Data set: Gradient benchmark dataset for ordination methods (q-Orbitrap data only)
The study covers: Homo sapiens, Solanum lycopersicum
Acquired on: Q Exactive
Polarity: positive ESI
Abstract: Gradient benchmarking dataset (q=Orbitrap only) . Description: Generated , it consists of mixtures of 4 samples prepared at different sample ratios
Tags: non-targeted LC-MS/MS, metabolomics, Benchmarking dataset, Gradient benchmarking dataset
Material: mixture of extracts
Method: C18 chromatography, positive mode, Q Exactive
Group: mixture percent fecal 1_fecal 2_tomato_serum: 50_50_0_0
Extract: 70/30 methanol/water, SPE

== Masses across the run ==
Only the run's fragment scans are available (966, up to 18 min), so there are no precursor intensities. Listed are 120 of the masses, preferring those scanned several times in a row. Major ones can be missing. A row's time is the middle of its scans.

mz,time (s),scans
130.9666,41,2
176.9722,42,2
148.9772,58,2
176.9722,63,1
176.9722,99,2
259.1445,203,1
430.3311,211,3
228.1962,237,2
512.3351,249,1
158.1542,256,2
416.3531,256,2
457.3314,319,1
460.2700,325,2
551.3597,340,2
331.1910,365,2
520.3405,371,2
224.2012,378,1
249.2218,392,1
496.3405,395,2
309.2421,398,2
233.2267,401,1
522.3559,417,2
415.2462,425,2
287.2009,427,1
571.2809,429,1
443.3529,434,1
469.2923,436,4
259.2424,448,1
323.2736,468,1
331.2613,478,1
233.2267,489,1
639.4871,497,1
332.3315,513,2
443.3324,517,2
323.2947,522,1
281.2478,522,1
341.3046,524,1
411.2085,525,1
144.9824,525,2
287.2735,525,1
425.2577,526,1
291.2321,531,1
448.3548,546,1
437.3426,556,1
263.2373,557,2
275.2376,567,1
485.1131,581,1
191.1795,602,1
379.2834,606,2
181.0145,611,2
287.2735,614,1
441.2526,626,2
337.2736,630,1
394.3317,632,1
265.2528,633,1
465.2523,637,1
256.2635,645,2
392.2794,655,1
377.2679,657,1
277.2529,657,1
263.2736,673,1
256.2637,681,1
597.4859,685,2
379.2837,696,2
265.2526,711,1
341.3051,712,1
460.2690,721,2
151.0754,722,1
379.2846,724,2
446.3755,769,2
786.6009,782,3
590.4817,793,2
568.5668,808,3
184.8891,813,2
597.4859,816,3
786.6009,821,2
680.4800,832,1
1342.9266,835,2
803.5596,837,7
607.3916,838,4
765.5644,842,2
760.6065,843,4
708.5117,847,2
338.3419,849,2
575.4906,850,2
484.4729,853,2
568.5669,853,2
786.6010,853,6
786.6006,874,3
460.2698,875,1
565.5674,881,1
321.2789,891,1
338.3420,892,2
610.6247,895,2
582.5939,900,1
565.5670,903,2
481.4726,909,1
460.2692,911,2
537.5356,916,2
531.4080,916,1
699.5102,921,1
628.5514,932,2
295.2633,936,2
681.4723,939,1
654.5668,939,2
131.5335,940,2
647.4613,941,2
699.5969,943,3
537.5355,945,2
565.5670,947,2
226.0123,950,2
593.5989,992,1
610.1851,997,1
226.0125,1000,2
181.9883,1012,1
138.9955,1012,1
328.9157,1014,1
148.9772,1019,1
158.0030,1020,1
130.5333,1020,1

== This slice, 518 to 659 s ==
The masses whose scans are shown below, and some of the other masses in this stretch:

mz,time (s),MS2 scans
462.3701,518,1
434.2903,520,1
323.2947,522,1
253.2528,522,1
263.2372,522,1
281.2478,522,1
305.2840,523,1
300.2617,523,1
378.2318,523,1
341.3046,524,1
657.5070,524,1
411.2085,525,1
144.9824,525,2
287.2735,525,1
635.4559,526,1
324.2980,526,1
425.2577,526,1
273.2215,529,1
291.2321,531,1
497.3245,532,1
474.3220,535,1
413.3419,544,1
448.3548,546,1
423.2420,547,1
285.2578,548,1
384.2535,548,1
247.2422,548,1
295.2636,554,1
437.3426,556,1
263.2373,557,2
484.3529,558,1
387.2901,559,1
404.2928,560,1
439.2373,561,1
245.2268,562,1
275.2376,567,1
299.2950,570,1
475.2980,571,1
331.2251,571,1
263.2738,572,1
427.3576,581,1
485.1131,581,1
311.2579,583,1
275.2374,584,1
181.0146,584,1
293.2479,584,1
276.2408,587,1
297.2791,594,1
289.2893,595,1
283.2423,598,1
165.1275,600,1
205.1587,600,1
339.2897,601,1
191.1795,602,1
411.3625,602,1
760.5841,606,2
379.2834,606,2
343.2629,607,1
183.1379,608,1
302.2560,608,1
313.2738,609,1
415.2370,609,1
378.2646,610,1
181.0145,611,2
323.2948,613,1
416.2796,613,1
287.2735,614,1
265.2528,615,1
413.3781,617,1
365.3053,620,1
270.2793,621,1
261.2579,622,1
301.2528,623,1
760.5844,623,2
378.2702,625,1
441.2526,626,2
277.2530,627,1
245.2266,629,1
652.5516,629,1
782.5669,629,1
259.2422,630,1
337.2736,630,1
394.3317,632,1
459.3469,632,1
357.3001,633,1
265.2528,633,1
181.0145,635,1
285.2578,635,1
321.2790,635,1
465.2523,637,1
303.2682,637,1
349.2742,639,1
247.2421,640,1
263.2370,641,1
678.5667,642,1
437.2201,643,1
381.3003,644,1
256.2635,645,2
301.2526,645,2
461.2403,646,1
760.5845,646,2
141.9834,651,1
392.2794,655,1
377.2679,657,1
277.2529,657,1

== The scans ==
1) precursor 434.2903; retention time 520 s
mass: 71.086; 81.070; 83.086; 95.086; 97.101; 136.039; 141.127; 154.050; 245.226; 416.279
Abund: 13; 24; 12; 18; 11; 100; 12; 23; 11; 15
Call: The ion is C25H40NO5+.
Fragment ions:
  416.279: C25H38NO4+ loss of H2O
  245.226: C18H29+
  154.050: C7H8NO3+
  141.127: C9H17O+
  136.039: C7H6NO2+
  97.101: C7H13+
  95.086: C7H11+
  83.086: C6H11+
  81.070: C6H9+
  71.086: C5H11+

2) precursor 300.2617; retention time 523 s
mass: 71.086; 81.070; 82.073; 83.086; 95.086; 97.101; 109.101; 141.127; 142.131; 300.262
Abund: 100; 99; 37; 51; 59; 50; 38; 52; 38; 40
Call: C18H35O3+; most likely C18H34O3 as [M+H]+. No structure assigned. The selected precursor is its M+1 isotope peak.

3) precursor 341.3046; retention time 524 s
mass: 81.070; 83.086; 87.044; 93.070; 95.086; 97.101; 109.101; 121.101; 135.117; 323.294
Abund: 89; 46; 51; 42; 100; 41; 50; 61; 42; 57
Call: C21H41O3+; most likely C21H40O3 as [M+H]+. No structure assigned.
Fragment ions:
  323.294: C21H39O2+ loss of H2O
  135.117: C10H15+
  121.101: C9H13+
  109.101: C8H13+
  97.101: C7H13+
  95.086: C7H11+
  93.070: C7H9+
  87.044: C4H7O2+
  83.086: C6H11+
  81.070: C6H9+

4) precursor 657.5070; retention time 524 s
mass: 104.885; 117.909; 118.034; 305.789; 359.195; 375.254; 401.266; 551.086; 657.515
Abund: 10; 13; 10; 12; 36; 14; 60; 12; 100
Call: Ion formula probably C39H70NaO6+.

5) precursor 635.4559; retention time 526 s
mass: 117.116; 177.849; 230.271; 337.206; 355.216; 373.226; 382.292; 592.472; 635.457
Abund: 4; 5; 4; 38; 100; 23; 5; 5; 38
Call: Candidate ion formulas, none certain: C34H69O6P2+, score 0.17. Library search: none.

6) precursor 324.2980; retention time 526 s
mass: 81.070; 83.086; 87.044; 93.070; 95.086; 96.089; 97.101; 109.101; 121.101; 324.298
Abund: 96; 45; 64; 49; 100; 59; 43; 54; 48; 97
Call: The ion is C21H39O2+. The selected precursor is its M+1 isotope peak.

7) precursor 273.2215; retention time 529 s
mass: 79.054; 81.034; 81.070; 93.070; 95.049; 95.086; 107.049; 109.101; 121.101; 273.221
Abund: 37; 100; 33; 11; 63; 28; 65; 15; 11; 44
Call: The ion is C19H29O+.
Fragment ions:
  273.221: C19H29O+ precursor
  121.101: C9H13+
  109.101: C8H13+
  107.049: C7H7O+
  95.086: C7H11+
  95.049: C6H7O+
  93.070: C7H9+
  81.070: C6H9+
  81.034: C5H5O+
  79.054: C6H7+

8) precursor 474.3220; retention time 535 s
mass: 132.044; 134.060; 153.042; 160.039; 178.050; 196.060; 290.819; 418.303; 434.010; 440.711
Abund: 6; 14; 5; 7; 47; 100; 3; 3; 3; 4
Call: Candidate ion formulas, none certain: C28H44NO5+, score 0.85. If right, neutral C28H43NO5, [M+H]+. Assuming C28H44NO5+: peaks explained: 196.060 C9H10NO4+, 178.050 C9H8NO3+, 160.039 C9H6NO2+, 134.060 C8H8NO+, 132.044 C8H6NO+. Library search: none.

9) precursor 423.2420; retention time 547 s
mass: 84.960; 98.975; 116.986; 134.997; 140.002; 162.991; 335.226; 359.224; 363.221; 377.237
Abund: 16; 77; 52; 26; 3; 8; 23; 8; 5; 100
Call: Precursor loses CH2O2 to 377.237. Candidate ion formulas, none certain: C20H41O5P2+, score 0.15. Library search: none.

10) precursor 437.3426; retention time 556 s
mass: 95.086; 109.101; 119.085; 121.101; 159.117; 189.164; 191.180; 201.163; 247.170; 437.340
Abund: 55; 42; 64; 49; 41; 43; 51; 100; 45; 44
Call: The ion is C30H45O2+.
Fragment ions:
  437.340: C30H45O2+ precursor
  247.170: C16H23O2+
  201.163: C15H21+
  191.180: C14H23+
  189.164: C14H21+
  159.117: C12H15+
  121.101: C9H13+
  119.085: C9H11+
  109.101: C8H13+
  95.086: C7H11+

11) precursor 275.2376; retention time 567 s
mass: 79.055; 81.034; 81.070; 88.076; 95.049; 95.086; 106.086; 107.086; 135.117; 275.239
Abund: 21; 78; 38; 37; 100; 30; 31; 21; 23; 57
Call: Fragments with one fitting formula: 135.117 C10H15+, 107.086 C8H11+, 95.086 C7H11+, 95.049 C6H7O+, 81.070 C6H9+, 81.034 C5H5O+, 79.055 C6H7+. Formula: undetermined. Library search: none.

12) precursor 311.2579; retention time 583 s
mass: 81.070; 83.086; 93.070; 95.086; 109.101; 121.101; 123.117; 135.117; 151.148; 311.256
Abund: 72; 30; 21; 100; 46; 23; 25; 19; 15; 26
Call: The ion is C19H35O3+.
Fragment ions:
  311.256: C19H35O3+ precursor
  151.148: C11H19+
  135.117: C10H15+
  123.117: C9H15+
  121.101: C9H13+
  109.101: C8H13+
  95.086: C7H11+
  93.070: C7H9+
  83.086: C6H11+
  81.070: C6H9+

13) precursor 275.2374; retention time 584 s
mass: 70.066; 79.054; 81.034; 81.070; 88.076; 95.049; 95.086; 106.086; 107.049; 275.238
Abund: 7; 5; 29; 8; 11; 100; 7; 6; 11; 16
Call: The ion is C19H31O+.
Fragment ions:
  275.238: C19H31O+ precursor
  107.049: C7H7O+
  95.086: C7H11+
  95.049: C6H7O+
  81.070: C6H9+
  81.034: C5H5O+
  79.054: C6H7+

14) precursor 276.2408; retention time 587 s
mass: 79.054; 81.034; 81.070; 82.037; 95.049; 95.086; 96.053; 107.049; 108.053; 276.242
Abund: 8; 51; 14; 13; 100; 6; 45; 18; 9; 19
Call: The ion is C19H31O+. The selected precursor is its M+1 isotope peak.

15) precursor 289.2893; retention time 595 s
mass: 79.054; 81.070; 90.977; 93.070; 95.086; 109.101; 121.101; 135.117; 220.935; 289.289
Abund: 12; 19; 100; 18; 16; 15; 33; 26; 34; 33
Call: The ion is C21H37+.
Fragment ions:
  289.289: C21H37+ precursor
  135.117: C10H15+
  121.101: C9H13+
  109.101: C8H13+
  95.086: C7H11+
  93.070: C7H9+
  81.070: C6H9+
  79.054: C6H7+

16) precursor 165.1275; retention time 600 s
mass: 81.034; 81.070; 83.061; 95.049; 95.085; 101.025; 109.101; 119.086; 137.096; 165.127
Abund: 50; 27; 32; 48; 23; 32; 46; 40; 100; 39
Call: The ion is C11H17O+.
Fragment ions:
  165.127: C11H17O+ precursor
  137.096: C9H13O+ loss of C2H4
  119.086: C9H11+ loss of C2H6O
  109.101: C8H13+ loss of C3H4O
  95.085: C7H11+ loss of C4H6O
  95.049: C6H7O+ loss of C5H10
  81.070: C6H9+ loss of C5H8O
  81.034: C5H5O+ loss of C6H12

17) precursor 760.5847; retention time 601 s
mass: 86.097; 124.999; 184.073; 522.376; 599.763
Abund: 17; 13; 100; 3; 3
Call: PC 34:1, C42H82NO8P, [M+H]+; phosphatidylcholine by its class-specific fragments. Only the total of carbons and double bonds is known.
Fragment ions:
  184.073: C5H15NO4P+
  124.999: C2H6O4P+
  86.097: C5H12N+

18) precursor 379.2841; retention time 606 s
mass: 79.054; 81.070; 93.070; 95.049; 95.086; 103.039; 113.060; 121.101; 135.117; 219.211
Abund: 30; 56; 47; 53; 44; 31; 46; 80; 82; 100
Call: The ion is C23H39O4+.
Fragment ions:
  219.211: C16H27+
  135.117: C10H15+
  121.101: C9H13+
  113.060: C6H9O2+
  103.039: C4H7O3+
  95.086: C7H11+
  95.049: C6H7O+
  93.070: C7H9+
  81.070: C6H9+
  79.054: C6H7+

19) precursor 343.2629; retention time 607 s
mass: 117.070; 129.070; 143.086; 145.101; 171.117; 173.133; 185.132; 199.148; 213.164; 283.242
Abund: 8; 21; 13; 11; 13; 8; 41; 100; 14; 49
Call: The ion is C23H35O2+.
Fragment ions:
  283.242: C21H31+ loss of C2H4O2
  213.164: C16H21+
  199.148: C15H19+
  185.132: C14H17+
  173.133: C13H17+
  171.117: C13H15+
  145.101: C11H13+
  143.086: C11H11+
  129.070: C10H9+
  117.070: C9H9+
Possible structures for C23H38O4 [M+H-2H2O]+ (probability):
  Meteneprost, C=C1CC(O)C(C=CC(O)C(C)(C)CCCC)C1CC=CCCCC(=O)O (0.11)
  none of these (0.89)

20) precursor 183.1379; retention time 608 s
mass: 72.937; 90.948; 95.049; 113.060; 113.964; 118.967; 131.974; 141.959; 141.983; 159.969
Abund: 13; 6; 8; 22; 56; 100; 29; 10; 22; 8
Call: C11H19O2+; most likely C11H18O2 as [M+H]+. No structure assigned. Much of the strong signal is not assigned to this ion.

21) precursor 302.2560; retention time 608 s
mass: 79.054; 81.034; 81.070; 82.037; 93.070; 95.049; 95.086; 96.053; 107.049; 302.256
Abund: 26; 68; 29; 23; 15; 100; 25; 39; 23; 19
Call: Fragments with one fitting formula: 95.086 C7H11+, 95.049 C6H7O+, 93.070 C7H9+, 81.070 C6H9+, 81.034 C5H5O+, 79.054 C6H7+. Formula: undetermined. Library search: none.

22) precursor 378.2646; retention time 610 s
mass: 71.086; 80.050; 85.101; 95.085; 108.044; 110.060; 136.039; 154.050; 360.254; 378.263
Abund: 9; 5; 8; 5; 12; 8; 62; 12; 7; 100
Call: The ion is C22H36NO4+.
Fragment ions:
  378.263: C22H36NO4+ precursor
  360.254: C22H34NO3+ loss of H2O
  154.050: C7H8NO3+
  136.039: C7H6NO2+
  110.060: C6H8NO+
  108.044: C6H6NO+
  95.085: C7H11+
  85.101: C6H13+
  80.050: C5H6N+
  71.086: C5H11+

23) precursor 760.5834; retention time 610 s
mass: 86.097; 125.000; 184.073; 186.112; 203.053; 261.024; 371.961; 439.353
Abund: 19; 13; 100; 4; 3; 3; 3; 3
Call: [M+H]+ of PC 34:1, C42H82NO8P (rule-based lipid annotation).
Fragment ions:
  184.073: C5H15NO4P+
  125.000: C2H6O4P+
  86.097: C5H12N+

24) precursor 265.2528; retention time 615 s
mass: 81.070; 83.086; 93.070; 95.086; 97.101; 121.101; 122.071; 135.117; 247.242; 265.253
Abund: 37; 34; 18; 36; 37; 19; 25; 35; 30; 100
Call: The ion is C18H33O+.
Fragment ions:
  265.253: C18H33O+ precursor
  247.242: C18H31+ loss of H2O
  135.117: C10H15+
  121.101: C9H13+
  97.101: C7H13+
  95.086: C7H11+
  93.070: C7H9+
  83.086: C6H11+
  81.070: C6H9+

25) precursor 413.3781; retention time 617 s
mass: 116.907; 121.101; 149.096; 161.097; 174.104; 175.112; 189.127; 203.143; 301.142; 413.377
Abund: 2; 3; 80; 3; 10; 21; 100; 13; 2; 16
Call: The ion is C29H49O+.
Fragment ions:
  413.377: C29H49O+ precursor
  203.143: C14H19O+
  189.127: C13H17O+
  175.112: C12H15O+
  174.104: C12H14O+•
  149.096: C10H13O+

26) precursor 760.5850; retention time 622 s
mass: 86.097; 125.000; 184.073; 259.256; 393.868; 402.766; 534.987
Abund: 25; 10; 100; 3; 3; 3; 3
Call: Fragments are those of a phosphatidylcholine. Mass fits PC 34:1, C42H82NO8P, as [M+H]+.
Fragment ions:
  184.073: C5H15NO4P+
  125.000: C2H6O4P+
  86.097: C5H12N+

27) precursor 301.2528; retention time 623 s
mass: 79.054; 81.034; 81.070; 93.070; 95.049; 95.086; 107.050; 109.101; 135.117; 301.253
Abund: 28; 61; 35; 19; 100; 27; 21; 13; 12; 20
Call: The ion is C21H33O+.
Fragment ions:
  301.253: C21H33O+ precursor
  135.117: C10H15+
  109.101: C8H13+
  107.050: C7H7O+
  95.086: C7H11+
  95.049: C6H7O+
  93.070: C7H9+
  81.070: C6H9+
  81.034: C5H5O+
  79.054: C6H7+
Possible structures (probability):
  2-[(1E,8Z,11Z)-heptadeca-1,8,11-trienyl]furan, CCCCCC=CCC=CCCCCCC=Cc1ccco1 as [M+H]+ (0.44)
  1,4-Epoxy-16-hydroxyheneicos-1,3,12,14-tetraene, CCCCCC(O)C=CC=CCCCCCCCc1ccco1 as [M+H-H2O]+ (0.09)
  none of these (0.47)

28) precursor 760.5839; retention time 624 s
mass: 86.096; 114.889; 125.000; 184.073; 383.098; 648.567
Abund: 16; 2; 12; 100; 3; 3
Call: PC 34:1, C42H82NO8P, [M+H]+; phosphatidylcholine by its class-specific fragments. Sum composition; the individual chains are not resolved.
Fragment ions:
  184.073: C5H15NO4P+
  125.000: C2H6O4P+
  86.096: C5H12N+

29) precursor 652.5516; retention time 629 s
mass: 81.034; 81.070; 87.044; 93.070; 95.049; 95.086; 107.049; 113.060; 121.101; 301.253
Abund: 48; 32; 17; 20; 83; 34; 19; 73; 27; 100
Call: Ion formula probably C39H74NO6+.
Fragment ions:
  301.253: C21H33O+
  121.101: C9H13+
  113.060: C6H9O2+
  107.049: C7H7O+
  95.086: C7H11+
  95.049: C6H7O+
  93.070: C7H9+
  87.044: C4H7O2+
  81.070: C6H9+
  81.034: C5H5O+

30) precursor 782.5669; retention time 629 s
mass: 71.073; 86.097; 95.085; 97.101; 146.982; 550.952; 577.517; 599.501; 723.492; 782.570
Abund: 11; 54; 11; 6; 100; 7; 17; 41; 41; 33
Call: Probably PC 34:1, C42H82NO8P, as [M+Na]+.
Fragment ions:
  782.570: C42H82NNaO8P+ precursor
  723.492: C39H73NaO8P+ loss of C3H9N
  577.517: C35H70NaO4+
  146.982: C2H5NaO4P+
  97.101: C7H13+
  95.085: C7H11+
  86.097: C5H12N+

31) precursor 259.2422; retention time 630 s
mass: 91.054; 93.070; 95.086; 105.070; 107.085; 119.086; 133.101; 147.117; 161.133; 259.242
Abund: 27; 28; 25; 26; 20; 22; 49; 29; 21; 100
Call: The ion is C19H31+.
Fragment ions:
  259.242: C19H31+ precursor
  161.133: C12H17+ loss of C7H14
  147.117: C11H15+
  133.101: C10H13+
  119.086: C9H11+
  107.085: C8H11+
  105.070: C8H9+
  95.086: C7H11+
  93.070: C7H9+
  91.054: C7H7+

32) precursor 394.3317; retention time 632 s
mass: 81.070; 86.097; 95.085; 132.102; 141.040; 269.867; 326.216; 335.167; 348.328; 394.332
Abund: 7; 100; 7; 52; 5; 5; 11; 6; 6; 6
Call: FA 18:2 amide of leucine, C24H43NO3, [M+H]+ (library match). Double-bond position and branching are not determined.
Fragment ions:
  394.332: C24H44NO3+ precursor
  132.102: C6H14NO2+
  95.085: C7H11+
  86.097: C5H12N+
  81.070: C6H9+

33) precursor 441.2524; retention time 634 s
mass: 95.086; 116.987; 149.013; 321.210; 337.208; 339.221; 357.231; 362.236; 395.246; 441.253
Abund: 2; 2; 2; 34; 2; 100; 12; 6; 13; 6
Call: Precursor loses CH2O2 to 395.246. Candidate ion formulas, none certain: C20H43O6P2+, score 0.27; C21H37N4O4S+, score 0.12. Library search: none.

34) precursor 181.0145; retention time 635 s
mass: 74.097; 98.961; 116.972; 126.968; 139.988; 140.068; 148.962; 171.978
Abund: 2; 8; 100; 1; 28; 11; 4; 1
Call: Likely inorganic or metal-containing ion.

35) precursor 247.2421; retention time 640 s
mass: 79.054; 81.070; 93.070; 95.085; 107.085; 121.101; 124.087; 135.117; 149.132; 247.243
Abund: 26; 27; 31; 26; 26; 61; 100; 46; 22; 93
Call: The ion is C18H31+. May be an in-source fragment.
Fragment ions:
  247.243: C18H31+ precursor
  149.132: C11H17+ loss of C7H14
  135.117: C10H15+
  121.101: C9H13+
  107.085: C8H11+
  95.085: C7H11+
  93.070: C7H9+
  81.070: C6H9+
  79.054: C6H7+

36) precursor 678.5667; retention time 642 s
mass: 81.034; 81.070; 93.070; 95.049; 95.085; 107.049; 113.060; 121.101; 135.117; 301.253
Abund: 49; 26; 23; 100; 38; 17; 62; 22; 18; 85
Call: Ion formula probably C41H76NO6+. This spectrum alone may not be enough to confirm it.
Fragment ions:
  301.253: C21H33O+
  135.117: C10H15+
  121.101: C9H13+
  113.060: C6H9O2+
  107.049: C7H7O+
  95.085: C7H11+
  95.049: C6H7O+
  93.070: C7H9+
  81.070: C6H9+
  81.034: C5H5O+

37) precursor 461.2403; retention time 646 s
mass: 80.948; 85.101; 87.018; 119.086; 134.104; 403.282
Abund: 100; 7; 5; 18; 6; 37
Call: Fragments with one fitting formula: 119.086 C9H11+, 85.101 C6H13+. Formula: undetermined. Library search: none.

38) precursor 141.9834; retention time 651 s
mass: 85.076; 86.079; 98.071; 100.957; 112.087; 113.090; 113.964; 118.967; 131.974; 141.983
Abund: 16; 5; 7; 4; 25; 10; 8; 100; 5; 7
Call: Likely inorganic or metal-containing ion.

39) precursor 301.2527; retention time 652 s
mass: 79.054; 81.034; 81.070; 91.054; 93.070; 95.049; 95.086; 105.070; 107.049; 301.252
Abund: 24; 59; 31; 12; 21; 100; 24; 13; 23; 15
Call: The ion is C21H33O+.
Fragment ions:
  301.252: C21H33O+ precursor
  107.049: C7H7O+
  105.070: C8H9+
  95.086: C7H11+
  95.049: C6H7O+
  93.070: C7H9+
  91.054: C7H7+
  81.070: C6H9+
  81.034: C5H5O+
  79.054: C6H7+
Possible structures (probability):
  2-[(1E,8Z,11Z)-heptadeca-1,8,11-trienyl]furan, CCCCCC=CCC=CCCCCCC=Cc1ccco1 as [M+H]+ (0.44)
  1,4-Epoxy-16-hydroxyheneicos-1,3,12,14-tetraene, CCCCCC(O)C=CC=CCCCCCCCc1ccco1 as [M+H-H2O]+ (0.09)
  none of these (0.47)

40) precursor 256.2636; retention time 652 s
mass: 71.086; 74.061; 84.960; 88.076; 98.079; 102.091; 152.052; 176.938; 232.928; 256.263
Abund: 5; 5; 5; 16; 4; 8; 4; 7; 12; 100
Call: C16H34NO+; most likely C16H33NO as [M+H]+. No structure assigned.
Fragment ions:
  256.263: C16H34NO+ precursor
  102.091: C5H12NO+
  88.076: C4H10NO+
  74.061: C3H8NO+
  71.086: C5H11+
Possible structures for C16H33NO [M+H]+ (probability):
  Palmitamide, CCCCCCCCCCCCCCCC(N)=O (0.29)
  4-Dodecylmorpholine, CCCCCCCCCCCCN1CCOCC1 (0.06)
  none of these (0.65)

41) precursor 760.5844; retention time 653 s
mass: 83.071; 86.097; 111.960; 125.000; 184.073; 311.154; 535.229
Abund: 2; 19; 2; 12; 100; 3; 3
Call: [M+H]+ of PC 34:1, C42H82NO8P (rule-based lipid annotation).
Fragment ions:
  184.073: C5H15NO4P+
  125.000: C2H6O4P+
  86.097: C5H12N+

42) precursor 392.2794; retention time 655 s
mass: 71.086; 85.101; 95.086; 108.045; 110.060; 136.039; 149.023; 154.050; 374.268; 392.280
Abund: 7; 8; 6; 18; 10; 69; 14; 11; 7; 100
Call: The ion is C23H38NO4+.
Fragment ions:
  392.280: C23H38NO4+ precursor
  374.268: C23H36NO3+ loss of H2O
  154.050: C7H8NO3+
  149.023: C8H5O3+
  136.039: C7H6NO2+
  110.060: C6H8NO+
  108.045: C6H6NO+
  95.086: C7H11+
  85.101: C6H13+
  71.086: C5H11+

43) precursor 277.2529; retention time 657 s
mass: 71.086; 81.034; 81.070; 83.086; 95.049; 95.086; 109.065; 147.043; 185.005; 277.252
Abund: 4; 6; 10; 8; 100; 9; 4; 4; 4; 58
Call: The ion is C19H33O+.
Fragment ions:
  277.252: C19H33O+ precursor
  95.086: C7H11+
  95.049: C6H7O+
  83.086: C6H11+
  81.070: C6H9+
  81.034: C5H5O+
  71.086: C5H11+

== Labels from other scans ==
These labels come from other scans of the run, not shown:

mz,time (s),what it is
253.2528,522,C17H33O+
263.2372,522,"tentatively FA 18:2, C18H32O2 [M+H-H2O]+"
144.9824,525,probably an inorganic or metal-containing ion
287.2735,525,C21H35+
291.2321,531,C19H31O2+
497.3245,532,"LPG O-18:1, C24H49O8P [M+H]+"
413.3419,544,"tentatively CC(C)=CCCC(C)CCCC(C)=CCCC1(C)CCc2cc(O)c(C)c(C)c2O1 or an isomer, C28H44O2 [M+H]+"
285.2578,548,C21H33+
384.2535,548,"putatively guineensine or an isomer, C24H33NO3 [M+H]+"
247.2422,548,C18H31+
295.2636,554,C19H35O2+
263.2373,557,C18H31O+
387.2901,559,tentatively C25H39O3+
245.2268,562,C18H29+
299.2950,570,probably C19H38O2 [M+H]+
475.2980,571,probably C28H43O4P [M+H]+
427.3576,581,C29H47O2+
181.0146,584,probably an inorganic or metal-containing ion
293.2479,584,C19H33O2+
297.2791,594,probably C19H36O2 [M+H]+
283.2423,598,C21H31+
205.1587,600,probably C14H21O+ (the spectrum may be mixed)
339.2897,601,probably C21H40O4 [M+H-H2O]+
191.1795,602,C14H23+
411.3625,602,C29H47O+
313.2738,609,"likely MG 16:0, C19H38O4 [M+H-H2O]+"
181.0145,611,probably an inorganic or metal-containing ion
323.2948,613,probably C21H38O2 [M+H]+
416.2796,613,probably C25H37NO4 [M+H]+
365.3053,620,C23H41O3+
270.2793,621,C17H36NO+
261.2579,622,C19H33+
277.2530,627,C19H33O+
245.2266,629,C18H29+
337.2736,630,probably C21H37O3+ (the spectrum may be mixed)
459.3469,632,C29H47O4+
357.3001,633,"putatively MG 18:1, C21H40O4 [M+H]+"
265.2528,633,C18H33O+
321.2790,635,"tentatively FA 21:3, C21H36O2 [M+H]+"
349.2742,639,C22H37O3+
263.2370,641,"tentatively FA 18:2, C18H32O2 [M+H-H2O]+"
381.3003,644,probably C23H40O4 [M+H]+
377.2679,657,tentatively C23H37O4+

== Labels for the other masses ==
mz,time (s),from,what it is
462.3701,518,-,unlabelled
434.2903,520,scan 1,C25H40NO5+
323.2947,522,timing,probably [M+H-H2O]+ of the molecule that gives 341.3046 (C21H40O3)
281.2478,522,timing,probably [M+H]+ of the molecule that gives 263.2372 (tentatively FA 18:2)
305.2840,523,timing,probably [M+H-2H2O]+ of the molecule that gives 341.3046 (C21H40O3)
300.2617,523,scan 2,perhaps an isotope peak of C18H35O3+
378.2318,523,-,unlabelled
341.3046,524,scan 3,probably C21H40O3 [M+H]+
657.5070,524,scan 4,tentatively C39H70NaO6+
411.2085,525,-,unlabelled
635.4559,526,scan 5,unlabelled
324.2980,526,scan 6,perhaps an isotope peak of C21H39O2+
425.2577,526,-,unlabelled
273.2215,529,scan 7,C19H29O+
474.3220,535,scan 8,unlabelled
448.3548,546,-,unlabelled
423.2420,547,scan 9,unlabelled
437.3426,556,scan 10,C30H45O2+
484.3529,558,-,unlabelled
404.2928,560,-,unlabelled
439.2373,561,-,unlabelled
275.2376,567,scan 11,unlabelled
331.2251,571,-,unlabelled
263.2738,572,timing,probably [M+H-2H2O]+ of the molecule that gives 299.2950 (C19H38O2)
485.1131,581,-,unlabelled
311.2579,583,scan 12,C19H35O3+
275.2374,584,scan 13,C19H31O+
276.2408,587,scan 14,perhaps an isotope peak of C19H31O+
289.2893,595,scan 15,C21H37+
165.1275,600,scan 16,C11H17O+
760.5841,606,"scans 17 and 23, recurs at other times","PC 34:1, C42H82NO8P [M+H]+ (perhaps background, or a peak's tail)"
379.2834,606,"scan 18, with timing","C23H39O4+, though it may just be [M+Na]+ of the molecule that gives 339.2897 (C21H40O4)"
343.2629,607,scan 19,C23H35O2+
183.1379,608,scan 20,probably C11H18O2 [M+H]+ (the spectrum may be mixed)
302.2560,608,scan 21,unlabelled
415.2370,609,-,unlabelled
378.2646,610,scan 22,C22H36NO4+
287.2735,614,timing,probably [M+H-2H2O]+ of the molecule that gives 323.2948 (C21H38O2)
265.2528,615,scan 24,C18H33O+
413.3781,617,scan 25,C29H49O+
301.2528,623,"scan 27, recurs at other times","C21H33O+ (perhaps background, or a peak's tail)"
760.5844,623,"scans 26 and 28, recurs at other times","PC 34:1, C42H82NO8P [M+H]+ (perhaps background, or a peak's tail)"
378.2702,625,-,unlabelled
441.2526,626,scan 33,unlabelled
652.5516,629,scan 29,tentatively C39H74NO6+
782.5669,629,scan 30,"likely PC 34:1, C42H82NO8P [M+Na]+"
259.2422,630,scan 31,C19H31+
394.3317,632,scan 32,"putatively FA 18:2 amide of leucine, C24H43NO3 [M+H]+"
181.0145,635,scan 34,probably an inorganic or metal-containing ion
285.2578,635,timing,probably [M+H-2H2O]+ of the molecule that gives 321.2790 (tentatively FA 21:3)
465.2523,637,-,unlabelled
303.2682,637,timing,probably [M+H-H2O]+ of the molecule that gives 321.2790 (tentatively FA 21:3)
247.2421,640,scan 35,C18H31+
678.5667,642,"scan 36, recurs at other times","tentatively C41H76NO6+ (perhaps background, or a peak's tail)"
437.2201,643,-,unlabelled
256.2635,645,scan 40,probably C16H33NO [M+H]+
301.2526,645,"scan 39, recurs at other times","C21H33O+ (perhaps background, or a peak's tail)"
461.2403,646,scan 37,unlabelled
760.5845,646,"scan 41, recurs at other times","PC 34:1, C42H82NO8P [M+H]+ (perhaps background, or a peak's tail)"
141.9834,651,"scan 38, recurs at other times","probably an inorganic or metal-containing ion (perhaps background, or a peak's tail)"
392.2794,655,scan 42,C23H38NO4+
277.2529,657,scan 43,C19H33O+

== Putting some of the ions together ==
- At 522 s, 2 masses probably come from one molecule, tentatively FA 18:2 (C18H32O2): 263.2372 [M+H-H2O]+ and 281.2478 [M+H]+.
- At 524 s, 3 masses probably come from one molecule, C21H40O3: 341.3046 [M+H]+, 323.2947 [M+H-H2O]+ and 305.2840 [M+H-2H2O]+.
- At 570 s, 2 masses probably come from one molecule, C19H38O2: 299.2950 [M+H]+ and 263.2738 [M+H-2H2O]+.
- At 613 s, 2 masses probably come from one molecule, C21H38O2: 323.2948 [M+H]+ and 287.2735 [M+H-2H2O]+.
- At 635 s, 3 masses probably come from one molecule, tentatively FA 21:3 (C21H36O2): 321.2790 [M+H]+, 303.2682 [M+H-H2O]+ and 285.2578 [M+H-2H2O]+.